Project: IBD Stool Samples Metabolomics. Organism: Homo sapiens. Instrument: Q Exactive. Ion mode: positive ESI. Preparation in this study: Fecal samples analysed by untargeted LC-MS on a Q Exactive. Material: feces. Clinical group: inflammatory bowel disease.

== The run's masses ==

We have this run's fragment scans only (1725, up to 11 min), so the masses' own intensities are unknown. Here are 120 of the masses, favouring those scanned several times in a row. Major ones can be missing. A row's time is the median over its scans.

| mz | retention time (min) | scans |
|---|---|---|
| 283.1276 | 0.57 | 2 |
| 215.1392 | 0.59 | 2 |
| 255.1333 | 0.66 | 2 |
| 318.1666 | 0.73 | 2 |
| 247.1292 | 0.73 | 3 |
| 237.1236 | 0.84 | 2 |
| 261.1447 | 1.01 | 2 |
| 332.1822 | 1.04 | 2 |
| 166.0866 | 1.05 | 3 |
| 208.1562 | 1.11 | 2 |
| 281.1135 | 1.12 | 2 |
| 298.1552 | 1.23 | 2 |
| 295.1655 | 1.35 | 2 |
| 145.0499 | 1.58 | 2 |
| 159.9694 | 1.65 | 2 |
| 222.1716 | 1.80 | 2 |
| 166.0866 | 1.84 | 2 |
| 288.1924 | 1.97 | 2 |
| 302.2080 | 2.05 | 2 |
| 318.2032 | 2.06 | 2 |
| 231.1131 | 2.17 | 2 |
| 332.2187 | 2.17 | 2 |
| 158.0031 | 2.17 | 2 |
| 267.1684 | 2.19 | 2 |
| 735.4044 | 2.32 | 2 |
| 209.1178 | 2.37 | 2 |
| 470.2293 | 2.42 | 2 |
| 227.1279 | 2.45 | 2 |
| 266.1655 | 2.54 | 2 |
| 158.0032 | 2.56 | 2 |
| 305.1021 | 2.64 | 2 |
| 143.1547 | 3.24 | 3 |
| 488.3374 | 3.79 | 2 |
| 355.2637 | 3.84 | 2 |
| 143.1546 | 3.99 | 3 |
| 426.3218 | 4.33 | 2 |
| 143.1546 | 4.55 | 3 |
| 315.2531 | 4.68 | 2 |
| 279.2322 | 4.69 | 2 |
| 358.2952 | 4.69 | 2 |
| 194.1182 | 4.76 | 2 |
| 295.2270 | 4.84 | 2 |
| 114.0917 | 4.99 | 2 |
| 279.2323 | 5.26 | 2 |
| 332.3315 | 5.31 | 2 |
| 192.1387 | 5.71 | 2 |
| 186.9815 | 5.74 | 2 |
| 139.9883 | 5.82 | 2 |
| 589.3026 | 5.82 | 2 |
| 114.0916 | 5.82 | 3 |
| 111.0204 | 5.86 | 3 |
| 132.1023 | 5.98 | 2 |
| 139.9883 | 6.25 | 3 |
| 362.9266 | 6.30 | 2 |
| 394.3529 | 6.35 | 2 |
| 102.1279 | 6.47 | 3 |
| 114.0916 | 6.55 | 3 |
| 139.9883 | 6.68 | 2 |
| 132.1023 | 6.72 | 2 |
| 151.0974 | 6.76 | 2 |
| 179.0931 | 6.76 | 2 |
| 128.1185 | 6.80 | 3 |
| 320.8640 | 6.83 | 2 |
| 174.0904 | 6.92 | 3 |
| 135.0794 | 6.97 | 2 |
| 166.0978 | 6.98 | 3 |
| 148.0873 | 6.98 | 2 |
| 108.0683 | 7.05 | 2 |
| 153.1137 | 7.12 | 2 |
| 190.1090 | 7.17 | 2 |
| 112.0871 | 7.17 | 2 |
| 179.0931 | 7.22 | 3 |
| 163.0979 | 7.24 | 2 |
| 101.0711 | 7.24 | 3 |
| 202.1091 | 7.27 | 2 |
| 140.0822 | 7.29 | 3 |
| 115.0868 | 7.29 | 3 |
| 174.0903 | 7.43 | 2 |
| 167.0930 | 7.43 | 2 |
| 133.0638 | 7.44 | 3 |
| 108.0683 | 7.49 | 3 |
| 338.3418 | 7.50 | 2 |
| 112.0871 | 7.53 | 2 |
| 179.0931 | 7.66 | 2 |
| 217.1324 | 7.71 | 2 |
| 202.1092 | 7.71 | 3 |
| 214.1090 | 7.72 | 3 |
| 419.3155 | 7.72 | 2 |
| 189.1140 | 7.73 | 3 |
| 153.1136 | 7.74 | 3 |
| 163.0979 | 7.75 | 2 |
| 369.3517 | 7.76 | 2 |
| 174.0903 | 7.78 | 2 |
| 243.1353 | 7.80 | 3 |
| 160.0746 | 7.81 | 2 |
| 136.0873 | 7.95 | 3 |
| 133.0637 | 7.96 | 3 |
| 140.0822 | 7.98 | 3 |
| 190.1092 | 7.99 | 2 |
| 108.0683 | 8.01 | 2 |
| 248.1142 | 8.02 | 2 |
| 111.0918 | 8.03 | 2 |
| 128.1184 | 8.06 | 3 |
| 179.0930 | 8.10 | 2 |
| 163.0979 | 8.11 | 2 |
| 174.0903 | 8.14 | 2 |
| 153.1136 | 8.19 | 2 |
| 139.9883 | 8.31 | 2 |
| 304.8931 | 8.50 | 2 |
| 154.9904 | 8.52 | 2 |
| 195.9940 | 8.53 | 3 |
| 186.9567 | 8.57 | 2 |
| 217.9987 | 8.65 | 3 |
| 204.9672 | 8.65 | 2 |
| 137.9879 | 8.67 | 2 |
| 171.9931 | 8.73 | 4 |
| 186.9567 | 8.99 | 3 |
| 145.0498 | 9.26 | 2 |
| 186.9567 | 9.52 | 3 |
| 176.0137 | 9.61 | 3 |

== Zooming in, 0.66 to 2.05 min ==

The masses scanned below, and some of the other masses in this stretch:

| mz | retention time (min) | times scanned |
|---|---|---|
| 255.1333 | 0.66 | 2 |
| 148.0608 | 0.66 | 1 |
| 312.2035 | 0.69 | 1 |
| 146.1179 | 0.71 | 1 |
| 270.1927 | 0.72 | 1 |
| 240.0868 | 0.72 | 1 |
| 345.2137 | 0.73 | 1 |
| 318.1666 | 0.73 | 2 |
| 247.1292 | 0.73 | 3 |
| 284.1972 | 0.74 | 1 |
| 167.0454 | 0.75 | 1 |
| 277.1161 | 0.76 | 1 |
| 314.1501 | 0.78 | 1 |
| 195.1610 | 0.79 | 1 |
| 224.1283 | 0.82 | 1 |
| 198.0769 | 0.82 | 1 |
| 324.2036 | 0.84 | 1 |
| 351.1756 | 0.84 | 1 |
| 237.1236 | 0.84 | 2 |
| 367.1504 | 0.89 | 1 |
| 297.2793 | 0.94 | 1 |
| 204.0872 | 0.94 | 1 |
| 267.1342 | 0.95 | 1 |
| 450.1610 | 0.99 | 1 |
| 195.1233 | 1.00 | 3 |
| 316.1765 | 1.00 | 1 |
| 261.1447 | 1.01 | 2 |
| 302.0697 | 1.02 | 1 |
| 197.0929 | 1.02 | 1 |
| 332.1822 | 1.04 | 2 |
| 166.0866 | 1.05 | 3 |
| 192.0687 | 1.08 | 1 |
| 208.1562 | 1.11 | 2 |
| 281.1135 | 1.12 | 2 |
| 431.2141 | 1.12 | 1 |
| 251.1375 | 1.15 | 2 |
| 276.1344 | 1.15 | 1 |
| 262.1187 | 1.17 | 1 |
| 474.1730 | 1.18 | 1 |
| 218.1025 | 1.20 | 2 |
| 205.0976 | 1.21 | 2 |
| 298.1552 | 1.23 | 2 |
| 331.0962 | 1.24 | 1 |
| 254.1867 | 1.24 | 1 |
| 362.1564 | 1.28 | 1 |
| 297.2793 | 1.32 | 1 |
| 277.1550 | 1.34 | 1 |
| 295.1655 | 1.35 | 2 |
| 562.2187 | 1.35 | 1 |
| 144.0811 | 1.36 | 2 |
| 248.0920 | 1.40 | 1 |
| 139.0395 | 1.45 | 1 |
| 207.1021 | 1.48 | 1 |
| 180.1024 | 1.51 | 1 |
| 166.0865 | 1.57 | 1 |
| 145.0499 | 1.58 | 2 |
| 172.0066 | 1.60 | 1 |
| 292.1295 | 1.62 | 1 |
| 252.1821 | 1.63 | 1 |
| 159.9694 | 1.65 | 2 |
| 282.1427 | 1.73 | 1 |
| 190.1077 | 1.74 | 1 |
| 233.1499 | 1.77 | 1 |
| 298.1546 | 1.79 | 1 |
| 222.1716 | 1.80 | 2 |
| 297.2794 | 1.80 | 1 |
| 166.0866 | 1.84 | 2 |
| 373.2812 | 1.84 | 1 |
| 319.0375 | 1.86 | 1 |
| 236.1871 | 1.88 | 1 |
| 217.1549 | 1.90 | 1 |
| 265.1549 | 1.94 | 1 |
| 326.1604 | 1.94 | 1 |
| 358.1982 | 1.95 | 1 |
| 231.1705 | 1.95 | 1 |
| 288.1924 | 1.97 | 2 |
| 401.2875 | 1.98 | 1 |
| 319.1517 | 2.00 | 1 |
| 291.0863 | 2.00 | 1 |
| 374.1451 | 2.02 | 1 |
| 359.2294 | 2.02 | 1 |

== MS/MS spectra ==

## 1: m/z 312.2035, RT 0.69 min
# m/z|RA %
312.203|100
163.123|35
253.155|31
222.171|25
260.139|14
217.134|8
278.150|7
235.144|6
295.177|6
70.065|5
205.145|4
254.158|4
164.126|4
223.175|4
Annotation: Tentative composition C14H26N5O3+. This ion alone may not settle the call. Estimated probability 0.75.
Peak formulas, by exact mass:
70.065 C4H8N+
163.123 C10H15N2+
205.145 C11H17N4+
217.134 C13H17N2O+
222.171 C11H20N5+ (loss of C3H6O3)
235.144 C13H19N2O2+ (loss of CH7N3O)
253.155 C13H21N2O3+ (loss of CH5N3)
295.177 C14H23N4O3+ (loss of NH3)
312.203 C14H26N5O3+ precursor

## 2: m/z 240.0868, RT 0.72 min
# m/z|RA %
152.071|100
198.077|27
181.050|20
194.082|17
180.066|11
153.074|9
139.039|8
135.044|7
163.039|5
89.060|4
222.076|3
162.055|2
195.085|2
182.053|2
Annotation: N-Acetyl-3-hydroxy-L-tyrosine, C11H13NO5, [M+H]+, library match (level 2). SMILES CC(=O)NC(Cc1ccc(O)c(O)c1)C(=O)O.
Peak formulas, by exact mass:
135.044 C8H7O2+
139.039 C7H7O3+
152.071 C8H10NO2+ (loss of C3H4O3)
162.055 C9H8NO2+ (loss of C2H6O3)
163.039 C9H7O3+ (loss of C2H7NO2)
180.066 C9H10NO3+ (loss of C2H4O2)
181.050 C9H9O4+ (loss of C2H5NO)
194.082 C10H12NO3+ (loss of CH2O2)
198.077 C9H12NO4+ (loss of C2H2O)
222.076 C11H12NO4+ (loss of H2O)

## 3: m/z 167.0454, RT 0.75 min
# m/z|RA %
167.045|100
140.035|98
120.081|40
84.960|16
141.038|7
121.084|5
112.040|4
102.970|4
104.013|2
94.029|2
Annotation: Ion C7H7N2O3+, likely [M+H]+ of C7H6N2O3; structure open. Estimated probability 0.98. Class: Pyridines and derivatives.
Peak formulas, by exact mass:
112.040 C5H6NO2+ (loss of C2HNO)
140.035 C6H6NO3+ (loss of HCN)
167.045 C7H7N2O3+ precursor

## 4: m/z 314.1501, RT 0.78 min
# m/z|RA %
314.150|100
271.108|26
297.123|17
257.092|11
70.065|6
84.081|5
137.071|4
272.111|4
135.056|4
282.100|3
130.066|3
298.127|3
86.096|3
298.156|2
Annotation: Tentative composition C17H20N3O3+. Estimated probability 0.81.
Peak formulas, by exact mass:
70.065 C4H8N+
84.081 C5H10N+
86.096 C5H12N+
130.066 C9H8N+
135.056 C7H7N2O+
137.071 C7H9N2O+
257.092 C14H13N2O3+ (loss of C3H7N)
271.108 C15H15N2O3+ (loss of C2H5N)
282.100 C16H14N2O3+•
297.123 C17H17N2O3+ (loss of NH3)
314.150 C17H20N3O3+ precursor

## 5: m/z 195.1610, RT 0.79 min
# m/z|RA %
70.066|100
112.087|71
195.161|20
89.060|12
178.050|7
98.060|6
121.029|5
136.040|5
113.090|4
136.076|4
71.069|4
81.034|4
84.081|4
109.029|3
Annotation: Tentative composition C10H19N4+. Estimated probability 0.53.
Peak formulas, by exact mass:
70.066 C4H8N+
112.087 C5H10N3+ (loss of C5H9N)
195.161 C10H19N4+ precursor

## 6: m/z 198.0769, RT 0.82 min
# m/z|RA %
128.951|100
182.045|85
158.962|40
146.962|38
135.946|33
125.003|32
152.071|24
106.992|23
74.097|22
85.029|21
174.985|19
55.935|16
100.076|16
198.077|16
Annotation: Precursor loses CH2O2 to 152.071. Fragments with one fitting formula: 152.071 C8H10NO2+, 100.076 C5H10NO+, 85.029 C4H5O2+.

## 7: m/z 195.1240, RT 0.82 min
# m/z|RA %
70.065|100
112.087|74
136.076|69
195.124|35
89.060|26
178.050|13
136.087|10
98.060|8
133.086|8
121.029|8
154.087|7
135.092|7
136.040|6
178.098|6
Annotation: Tentative composition C9H15N4O+. Estimated probability 0.80.
Peak formulas, by exact mass:
70.065 C4H8N+
98.060 C5H8NO+ (loss of C4H7N3)
112.087 C5H10N3+ (loss of C4H5NO)
135.092 C8H11N2+ (loss of CH4N2O)
136.076 C8H10NO+ (loss of CH5N3)
136.087 C7H10N3+ (loss of C2H5NO)
178.098 C9H12N3O+ (loss of NH3)
195.124 C9H15N4O+ precursor

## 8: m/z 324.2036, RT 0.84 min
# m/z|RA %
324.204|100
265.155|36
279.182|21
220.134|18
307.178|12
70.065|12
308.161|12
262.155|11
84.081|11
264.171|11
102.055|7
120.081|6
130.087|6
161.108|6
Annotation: Precursor loses NH3 to 307.178, CH3NO to 279.182. Candidate ion formulas, none certain: C15H26N5O3+, score 0.86. The first would be C15H25N5O3 as [M+H]+. Assuming C15H26N5O3+: assigned product ions: 307.178 C15H23N4O3+, 279.182 C14H23N4O2+, 265.155 C14H21N2O3+, 264.171 C14H22N3O2+, 262.155 C14H20N3O2+, 220.134 C13H18NO2+, 161.108 C10H13N2+, 130.087 C6H12NO2+, 120.081 C8H10N+, 102.055 C4H8NO2+, 84.081 C5H10N+, 70.065 C4H8N+.

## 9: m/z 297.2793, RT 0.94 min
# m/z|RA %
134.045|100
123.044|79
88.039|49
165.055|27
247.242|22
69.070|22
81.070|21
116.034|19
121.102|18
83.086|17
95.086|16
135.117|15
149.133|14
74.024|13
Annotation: Tentative composition C19H37O2+. This scan alone may not settle the call.

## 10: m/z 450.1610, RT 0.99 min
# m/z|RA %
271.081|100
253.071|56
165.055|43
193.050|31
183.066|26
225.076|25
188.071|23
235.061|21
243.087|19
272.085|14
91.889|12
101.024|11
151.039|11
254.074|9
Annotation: Ion formula C18H28NO12+; adduct and structure open. Estimated probability 0.99.
Peak formulas, by exact mass:
101.024 C4H5O3+
151.039 C8H7O3+
165.055 C9H9O3+
183.066 C9H11O4+
188.071 C11H10NO2+
193.050 C10H9O4+
225.076 C11H13O5+
235.061 C12H11O5+
243.087 C11H15O6+
253.071 C12H13O6+
271.081 C12H15O7+

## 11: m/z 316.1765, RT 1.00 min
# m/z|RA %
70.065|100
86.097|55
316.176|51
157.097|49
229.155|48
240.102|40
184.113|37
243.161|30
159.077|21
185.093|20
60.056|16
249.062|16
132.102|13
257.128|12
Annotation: Fragments with one fitting formula: 157.097 C7H13N2O2+, 132.102 C6H14NO2+, 86.097 C5H12N+, 70.065 C4H8N+.

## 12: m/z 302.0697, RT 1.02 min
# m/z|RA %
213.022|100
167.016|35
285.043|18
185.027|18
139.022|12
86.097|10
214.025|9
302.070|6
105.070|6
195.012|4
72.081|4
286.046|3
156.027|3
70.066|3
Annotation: Ion formula C12H16NO6S+; adduct and structure open. Estimated probability 0.98.
Peak formulas, by exact mass:
86.097 C5H12N+
105.070 C8H9+
139.022 C7H7OS+
167.016 C8H7O2S+
185.027 C8H9O3S+
195.012 C9H7O3S+
213.022 C9H9O4S+ (loss of C3H7NO2)
285.043 C12H13O6S+ (loss of NH3)
302.070 C12H16NO6S+ precursor

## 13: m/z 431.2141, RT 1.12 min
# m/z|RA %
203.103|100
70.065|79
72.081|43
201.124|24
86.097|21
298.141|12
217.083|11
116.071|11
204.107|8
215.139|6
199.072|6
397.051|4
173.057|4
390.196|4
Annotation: Ion C18H31N4O8+, likely [M+H]+ of C18H30N4O8; structure open. Estimated probability 0.96. Class: Polypeptides.
Peak formulas, by exact mass:
70.065 C4H8N+
72.081 C4H10N+
86.097 C5H12N+
116.071 C5H10NO2+
199.072 C8H11N2O4+
201.124 C9H17N2O3+
203.103 C8H15N2O4+
215.139 C10H19N2O3+
217.083 C8H13N2O5+
298.141 C13H20N3O5+
Candidates for C18H30N4O8 [M+H]+, with the chance of each:
CCC(C)C(NC(=O)C(N)CC(=O)O)C(=O)N1CCCC1C(=O)NC(CO)C(=O)O (in silico) 11%
CC(C)CC(NC(=O)C(N)CC(=O)O)C(=O)N1CCCC1C(=O)NC(CO)C(=O)O (in silico) 6%
not listed 83%

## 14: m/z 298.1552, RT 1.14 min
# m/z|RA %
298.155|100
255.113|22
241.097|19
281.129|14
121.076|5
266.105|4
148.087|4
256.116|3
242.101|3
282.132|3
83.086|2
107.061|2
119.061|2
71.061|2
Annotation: Ion C17H20N3O2+, likely [M+H]+ of C17H19N3O2; structure open. Estimated probability 0.78.
Peak formulas, by exact mass:
71.061 C3H7N2+
83.086 C6H11+
107.061 C6H7N2+
119.061 C7H7N2+
121.076 C7H9N2+
148.087 C8H10N3+
241.097 C14H13N2O2+ (loss of C3H7N)
255.113 C15H15N2O2+ (loss of C2H5N)
266.105 C16H14N2O2+•
281.129 C17H17N2O2+ (loss of NH3)
298.155 C17H20N3O2+ precursor

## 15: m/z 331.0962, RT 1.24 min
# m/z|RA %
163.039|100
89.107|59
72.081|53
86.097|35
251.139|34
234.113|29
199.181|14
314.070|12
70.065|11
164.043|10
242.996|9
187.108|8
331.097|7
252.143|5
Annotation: Ion C13H19N2O6S+, likely [M+H]+ of C13H18N2O6S; structure open. Estimated probability 0.97.
Peak formulas, by exact mass:
70.065 C4H8N+
72.081 C4H10N+
86.097 C5H12N+
89.107 C4H13N2+
163.039 C9H7O3+
187.108 C8H15N2O3+
234.113 C13H16NO3+ (loss of H3NO3S)
242.996 C9H7O6S+ (loss of C4H12N2)
251.139 C13H19N2O3+ (loss of SO3)
314.070 C13H16NO6S+ (loss of NH3)
331.097 C13H19N2O6S+ precursor
Candidates for C13H18N2O6S [M+H]+, with the chance of each:
NCCCCN=C(O)C=Cc1ccc(O)c(OS(=O)(=O)O)c1 27%
not listed 73%

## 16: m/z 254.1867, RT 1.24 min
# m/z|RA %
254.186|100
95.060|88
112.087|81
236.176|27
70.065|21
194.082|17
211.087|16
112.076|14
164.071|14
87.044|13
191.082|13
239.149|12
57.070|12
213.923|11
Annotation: Ion C13H24N3O2+, likely [M+H]+ of C13H23N3O2; structure open. Estimated probability 0.89.
Peak formulas, by exact mass:
57.070 C4H9+
70.065 C4H8N+
87.044 C4H7O2+
95.060 C5H7N2+
112.076 C6H10NO+
112.087 C5H10N3+
236.176 C13H22N3O+ (loss of H2O)
254.186 C13H24N3O2+ precursor

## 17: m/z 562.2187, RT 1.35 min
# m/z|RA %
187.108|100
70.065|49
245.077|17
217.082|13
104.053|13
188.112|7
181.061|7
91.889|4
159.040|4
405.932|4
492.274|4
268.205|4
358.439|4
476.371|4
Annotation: Ion C22H36N5O10S+, likely [M+H]+ of C22H35N5O10S; structure open. Estimated probability 0.98.
Peak formulas, by exact mass:
70.065 C4H8N+
104.053 C4H10NS+
159.040 C5H7N2O4+
181.061 C8H9N2O3+
187.108 C8H15N2O3+
217.082 C8H13N2O5+
245.077 C9H13N2O6+
Candidates for C22H35N5O10S [M+H]+, with the chance of each:
CSCCC(NC(=O)C(CCC(=O)O)NC(=O)C(N)CC(=O)O)C(=O)N1CCCC1C(=O)NC(C)C(=O)O (in silico) 16%
not listed 84%

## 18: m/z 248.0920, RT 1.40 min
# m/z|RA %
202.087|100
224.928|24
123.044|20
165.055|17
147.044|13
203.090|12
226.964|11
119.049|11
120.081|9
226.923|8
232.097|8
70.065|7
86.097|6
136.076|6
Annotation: Ion C13H14NO4+, likely [M+H]+ of C13H13NO4; structure open. Estimated probability 0.94.
Peak formulas, by exact mass:
70.065 C4H8N+
119.049 C8H7O+
120.081 C8H10N+
123.044 C7H7O2+
136.076 C8H10NO+
147.044 C9H7O2+
165.055 C9H9O3+ (loss of C4H5NO)
202.087 C12H12NO2+ (loss of CH2O2)
Candidates for C13H13NO4 [M+H]+, with the chance of each:
2-(but-2-ynoylamino)-3-(4-hydroxyphenyl)propanoic acid, CC#CC(=O)NC(Cc1ccc(O)cc1)C(=O)O 40%
not listed 60%

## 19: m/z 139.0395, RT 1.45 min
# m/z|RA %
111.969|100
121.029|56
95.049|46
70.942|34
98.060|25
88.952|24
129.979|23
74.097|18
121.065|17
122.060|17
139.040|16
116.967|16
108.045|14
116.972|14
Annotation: Tentative composition C7H7O3+. This spectrum alone may not be enough to confirm it. Some main peaks are unassigned, so the spectrum may be mixed.

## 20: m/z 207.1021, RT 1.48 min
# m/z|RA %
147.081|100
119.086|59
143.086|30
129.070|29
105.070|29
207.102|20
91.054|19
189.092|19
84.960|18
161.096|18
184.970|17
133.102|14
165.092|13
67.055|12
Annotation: Ion formula C12H15O3+; adduct and structure open. Estimated probability 1.00.
Peak formulas, by exact mass:
67.055 C5H7+
91.054 C7H7+
105.070 C8H9+
119.086 C9H11+ (loss of C3H4O3)
129.070 C10H9+ (loss of C2H6O3)
133.102 C10H13+ (loss of C2H2O3)
143.086 C11H11+ (loss of CH2O2 + H2O)
147.081 C10H11O+ (loss of C2H4O2)
161.096 C11H13O+ (loss of CH2O2)
165.092 C10H13O2+ (loss of C2H2O)
189.092 C12H13O2+ (loss of H2O)
207.102 C12H15O3+ precursor

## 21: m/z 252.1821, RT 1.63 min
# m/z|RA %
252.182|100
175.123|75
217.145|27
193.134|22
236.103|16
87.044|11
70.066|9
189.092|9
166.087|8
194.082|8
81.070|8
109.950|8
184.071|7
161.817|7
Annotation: Precursor loses H2O + NH3 to 217.145.

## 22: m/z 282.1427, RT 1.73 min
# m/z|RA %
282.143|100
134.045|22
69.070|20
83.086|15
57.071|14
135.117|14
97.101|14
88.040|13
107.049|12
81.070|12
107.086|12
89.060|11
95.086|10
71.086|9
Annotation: Ion C11H21N3NaO4+, likely [M+Na]+ of C11H21N3O4; structure open. Estimated probability 0.90. Class: Carboxylic acids and derivatives. This ion alone may not settle the call.
Peak formulas, by exact mass:
57.071 C4H9+
69.070 C5H9+
71.086 C5H11+
81.070 C6H9+
83.086 C6H11+
88.040 C3H6NO2+
89.060 C4H9O2+
95.086 C7H11+
97.101 C7H13+
107.049 C7H7O+
107.086 C8H11+
134.045 C4H8NO4+
135.117 C10H15+
282.143 C11H21N3NaO4+ precursor

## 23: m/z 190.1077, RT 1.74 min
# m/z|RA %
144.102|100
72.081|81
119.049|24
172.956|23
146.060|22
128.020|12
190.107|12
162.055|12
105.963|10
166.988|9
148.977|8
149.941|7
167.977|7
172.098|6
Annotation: Ion formula C8H16NO4+; adduct and structure open. Estimated probability 1.00. Class: Carboxylic acids and derivatives.
Peak formulas, by exact mass:
72.081 C4H10N+
119.049 C8H7O+
144.102 C7H14NO2+ (loss of CH2O2)
172.098 C8H14NO3+ (loss of H2O)
190.107 C8H16NO4+ precursor

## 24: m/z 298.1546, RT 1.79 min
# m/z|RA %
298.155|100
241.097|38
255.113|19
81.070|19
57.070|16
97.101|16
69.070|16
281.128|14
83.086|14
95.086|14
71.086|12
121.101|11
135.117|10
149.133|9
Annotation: Ion C17H20N3O2+, likely [M+H]+ of C17H19N3O2; structure open. This scan alone may not settle the call. Estimated probability 0.73.
Peak formulas, by exact mass:
57.070 C4H9+
69.070 C5H9+
71.086 C5H11+
81.070 C6H9+
83.086 C6H11+
95.086 C7H11+
97.101 C7H13+
121.101 C9H13+
135.117 C10H15+
149.133 C11H17+
241.097 C14H13N2O2+ (loss of C3H7N)
255.113 C15H15N2O2+ (loss of C2H5N)
281.128 C17H17N2O2+ (loss of NH3)
298.155 C17H20N3O2+ precursor

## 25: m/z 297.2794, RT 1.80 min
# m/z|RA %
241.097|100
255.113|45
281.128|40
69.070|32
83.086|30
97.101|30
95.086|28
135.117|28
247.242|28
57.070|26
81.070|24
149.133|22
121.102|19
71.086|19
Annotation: Tentative composition C19H37O2+. Estimated probability 0.90.
Peak formulas, by exact mass:
57.070 C4H9+
69.070 C5H9+
71.086 C5H11+
81.070 C6H9+
83.086 C6H11+
95.086 C7H11+
97.101 C7H13+
121.102 C9H13+
135.117 C10H15+
149.133 C11H17+
247.242 C18H31+

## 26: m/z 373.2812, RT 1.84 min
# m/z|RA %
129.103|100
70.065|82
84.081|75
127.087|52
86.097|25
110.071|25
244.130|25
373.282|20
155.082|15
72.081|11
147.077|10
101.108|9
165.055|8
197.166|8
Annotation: Ion C18H37N4O4+, likely [M+H]+ of C18H36N4O4; structure open. Estimated probability 0.95.
Peak formulas, by exact mass:
70.065 C4H8N+
72.081 C4H10N+
84.081 C5H10N+
86.097 C5H12N+
101.108 C5H13N2+
110.071 C5H8N3+
127.087 C6H11N2O+
129.103 C6H13N2O+
147.077 C5H11N2O3+
155.082 C7H11N2O2+
165.055 C9H9O3+
197.166 C11H21N2O+
244.130 C10H18N3O4+
373.282 C18H37N4O4+ precursor

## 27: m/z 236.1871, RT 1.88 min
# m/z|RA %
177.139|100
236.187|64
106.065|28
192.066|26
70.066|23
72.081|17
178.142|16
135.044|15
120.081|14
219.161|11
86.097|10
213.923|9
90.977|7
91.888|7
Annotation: Tentative composition C12H22N5+. Estimated probability 0.76.
Peak formulas, by exact mass:
70.066 C4H8N+
72.081 C4H10N+
86.097 C5H12N+
106.065 C7H8N+
120.081 C8H10N+
177.139 C11H17N2+ (loss of CH5N3)
219.161 C12H19N4+ (loss of NH3)
236.187 C12H22N5+ precursor

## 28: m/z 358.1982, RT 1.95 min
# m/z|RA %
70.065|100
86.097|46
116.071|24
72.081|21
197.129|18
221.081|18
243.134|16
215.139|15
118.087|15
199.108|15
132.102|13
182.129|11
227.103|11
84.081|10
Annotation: Ion C16H28N3O6+, likely [M+H]+ of C16H27N3O6; structure open. Estimated probability 0.95. Class: Carboxylic acids and derivatives.
Peak formulas, by exact mass:
70.065 C4H8N+
72.081 C4H10N+
84.081 C5H10N+
86.097 C5H12N+
116.071 C5H10NO2+
118.087 C5H12NO2+
132.102 C6H14NO2+
182.129 C9H16N3O+
197.129 C10H17N2O2+
199.108 C9H15N2O3+
215.139 C10H19N2O3+
227.103 C10H15N2O4+
243.134 C11H19N2O4+

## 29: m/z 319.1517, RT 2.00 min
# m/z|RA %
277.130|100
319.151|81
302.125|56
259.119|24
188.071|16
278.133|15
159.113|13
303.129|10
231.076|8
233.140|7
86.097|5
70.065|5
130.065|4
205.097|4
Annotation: Tentative composition C14H19N6O3+. Estimated probability 0.77.
Peak formulas, by exact mass:
70.065 C4H8N+
86.097 C5H12N+
130.065 C9H8N+
159.113 C7H15N2O2+
188.071 C11H10NO2+
205.097 C11H13N2O2+
231.076 C12H11N2O3+ (loss of C2H8N4)
233.140 C12H17N4O+ (loss of C2H2N2O2)
259.119 C13H15N4O2+ (loss of CH4N2O)
277.130 C13H17N4O3+ (loss of CH2N2)
302.125 C14H16N5O3+ (loss of NH3)
319.151 C14H19N6O3+ precursor

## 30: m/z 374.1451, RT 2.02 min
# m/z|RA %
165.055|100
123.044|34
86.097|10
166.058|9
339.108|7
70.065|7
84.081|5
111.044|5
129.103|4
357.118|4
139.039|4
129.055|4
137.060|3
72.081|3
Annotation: Ion C16H24NO9+, likely [M+NH4]+ of C16H20O9; structure open. Estimated probability 0.98. Class: Organooxygen compounds.
Peak formulas, by exact mass:
111.044 C6H7O2+
123.044 C7H7O2+
165.055 C9H9O3+
339.108 C16H19O8+ (loss of H2O + NH3)

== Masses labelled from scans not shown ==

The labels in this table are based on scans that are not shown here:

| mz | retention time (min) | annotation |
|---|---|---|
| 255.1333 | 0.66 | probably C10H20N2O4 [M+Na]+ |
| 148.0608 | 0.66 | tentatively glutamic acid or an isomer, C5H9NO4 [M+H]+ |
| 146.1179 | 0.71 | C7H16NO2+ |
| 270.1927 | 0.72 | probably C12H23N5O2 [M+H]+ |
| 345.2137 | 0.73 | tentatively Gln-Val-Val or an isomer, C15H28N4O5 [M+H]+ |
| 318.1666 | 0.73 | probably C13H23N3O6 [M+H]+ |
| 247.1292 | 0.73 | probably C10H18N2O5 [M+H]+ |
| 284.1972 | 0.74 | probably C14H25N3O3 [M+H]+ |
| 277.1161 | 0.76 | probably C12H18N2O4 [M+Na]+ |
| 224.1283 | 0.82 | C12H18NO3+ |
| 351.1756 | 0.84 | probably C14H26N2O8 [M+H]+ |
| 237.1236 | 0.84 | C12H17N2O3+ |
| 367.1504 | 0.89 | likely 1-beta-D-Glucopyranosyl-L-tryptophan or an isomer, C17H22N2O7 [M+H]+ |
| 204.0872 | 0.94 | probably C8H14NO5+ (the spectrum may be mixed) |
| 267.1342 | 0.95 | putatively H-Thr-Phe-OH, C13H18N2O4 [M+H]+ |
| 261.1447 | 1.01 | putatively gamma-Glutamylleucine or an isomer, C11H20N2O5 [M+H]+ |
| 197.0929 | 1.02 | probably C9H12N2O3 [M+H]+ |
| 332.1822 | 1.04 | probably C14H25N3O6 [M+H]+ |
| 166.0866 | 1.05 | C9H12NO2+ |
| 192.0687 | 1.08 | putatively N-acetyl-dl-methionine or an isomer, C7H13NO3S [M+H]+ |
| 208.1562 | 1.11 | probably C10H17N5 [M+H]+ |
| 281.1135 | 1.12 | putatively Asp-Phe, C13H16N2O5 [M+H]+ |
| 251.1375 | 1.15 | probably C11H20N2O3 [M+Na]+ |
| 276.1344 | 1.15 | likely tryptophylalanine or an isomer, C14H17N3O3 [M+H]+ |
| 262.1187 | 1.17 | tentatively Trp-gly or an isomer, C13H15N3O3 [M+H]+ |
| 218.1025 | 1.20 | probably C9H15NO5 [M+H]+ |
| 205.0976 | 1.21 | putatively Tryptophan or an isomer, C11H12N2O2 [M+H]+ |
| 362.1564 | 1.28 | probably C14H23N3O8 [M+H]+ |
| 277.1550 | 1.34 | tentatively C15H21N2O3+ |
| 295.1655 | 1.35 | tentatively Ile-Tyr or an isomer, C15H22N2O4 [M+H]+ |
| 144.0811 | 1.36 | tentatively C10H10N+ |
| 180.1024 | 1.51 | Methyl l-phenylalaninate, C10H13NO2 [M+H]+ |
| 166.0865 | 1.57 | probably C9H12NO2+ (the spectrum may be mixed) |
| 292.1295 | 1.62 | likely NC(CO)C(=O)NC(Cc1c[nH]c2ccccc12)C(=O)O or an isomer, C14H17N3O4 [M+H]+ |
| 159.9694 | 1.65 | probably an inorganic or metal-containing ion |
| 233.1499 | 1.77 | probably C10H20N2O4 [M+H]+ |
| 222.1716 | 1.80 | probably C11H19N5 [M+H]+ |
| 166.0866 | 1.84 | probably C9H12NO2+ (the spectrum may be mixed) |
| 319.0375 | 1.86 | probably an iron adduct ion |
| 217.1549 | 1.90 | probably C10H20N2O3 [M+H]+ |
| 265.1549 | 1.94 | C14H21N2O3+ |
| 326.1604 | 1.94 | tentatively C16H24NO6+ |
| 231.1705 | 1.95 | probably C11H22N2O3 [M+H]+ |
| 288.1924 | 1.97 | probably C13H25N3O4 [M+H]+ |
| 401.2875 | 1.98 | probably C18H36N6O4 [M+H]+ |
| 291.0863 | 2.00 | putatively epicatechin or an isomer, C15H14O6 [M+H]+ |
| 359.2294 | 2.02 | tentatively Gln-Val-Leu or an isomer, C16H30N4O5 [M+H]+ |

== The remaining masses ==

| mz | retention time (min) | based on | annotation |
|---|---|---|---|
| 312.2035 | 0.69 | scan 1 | tentatively C14H26N5O3+ |
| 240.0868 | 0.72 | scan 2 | putatively N-Acetyl-3-hydroxy-L-tyrosine, C11H13NO5 [M+H]+ |
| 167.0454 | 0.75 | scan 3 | probably C7H6N2O3 [M+H]+ |
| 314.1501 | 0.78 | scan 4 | tentatively C17H20N3O3+ |
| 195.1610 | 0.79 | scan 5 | tentatively C10H19N4+ |
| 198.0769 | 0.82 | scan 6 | unknown |
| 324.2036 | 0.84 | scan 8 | unknown |
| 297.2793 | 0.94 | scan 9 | tentatively C19H37O2+ |
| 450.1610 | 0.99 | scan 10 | C18H28NO12+ |
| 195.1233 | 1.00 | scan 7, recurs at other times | tentatively C9H15N4O+ (perhaps background, or a peak's tail) |
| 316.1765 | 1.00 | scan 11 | unknown |
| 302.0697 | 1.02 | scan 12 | C12H16NO6S+ |
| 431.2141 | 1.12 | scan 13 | probably C18H30N4O8 [M+H]+ |
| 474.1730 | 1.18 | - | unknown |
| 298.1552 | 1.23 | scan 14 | probably C17H19N3O2 [M+H]+ |
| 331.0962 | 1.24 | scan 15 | probably C13H18N2O6S [M+H]+ |
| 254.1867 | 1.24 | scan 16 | probably C13H23N3O2 [M+H]+ |
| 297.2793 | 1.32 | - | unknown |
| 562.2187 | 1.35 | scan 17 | probably C22H35N5O10S [M+H]+ |
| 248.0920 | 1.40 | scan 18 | probably C13H13NO4 [M+H]+ |
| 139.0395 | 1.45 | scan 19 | tentatively C7H7O3+ (the spectrum may be mixed) |
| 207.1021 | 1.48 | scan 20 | C12H15O3+ |
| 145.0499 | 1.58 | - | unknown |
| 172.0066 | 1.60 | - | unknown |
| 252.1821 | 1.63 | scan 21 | unknown |
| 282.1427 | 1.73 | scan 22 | probably C11H21N3O4 [M+Na]+ |
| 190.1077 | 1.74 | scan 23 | C8H16NO4+ |
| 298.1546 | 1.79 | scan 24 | probably C17H19N3O2 [M+H]+ |
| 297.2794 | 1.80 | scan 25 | tentatively C19H37O2+ |
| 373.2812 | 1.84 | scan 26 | probably C18H36N4O4 [M+H]+ |
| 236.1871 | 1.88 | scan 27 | tentatively C12H22N5+ |
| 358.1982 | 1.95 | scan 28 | probably C16H27N3O6 [M+H]+ |
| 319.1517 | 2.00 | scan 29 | tentatively C14H19N6O3+ |
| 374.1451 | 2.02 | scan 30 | probably C16H20O9 [M+NH4]+ |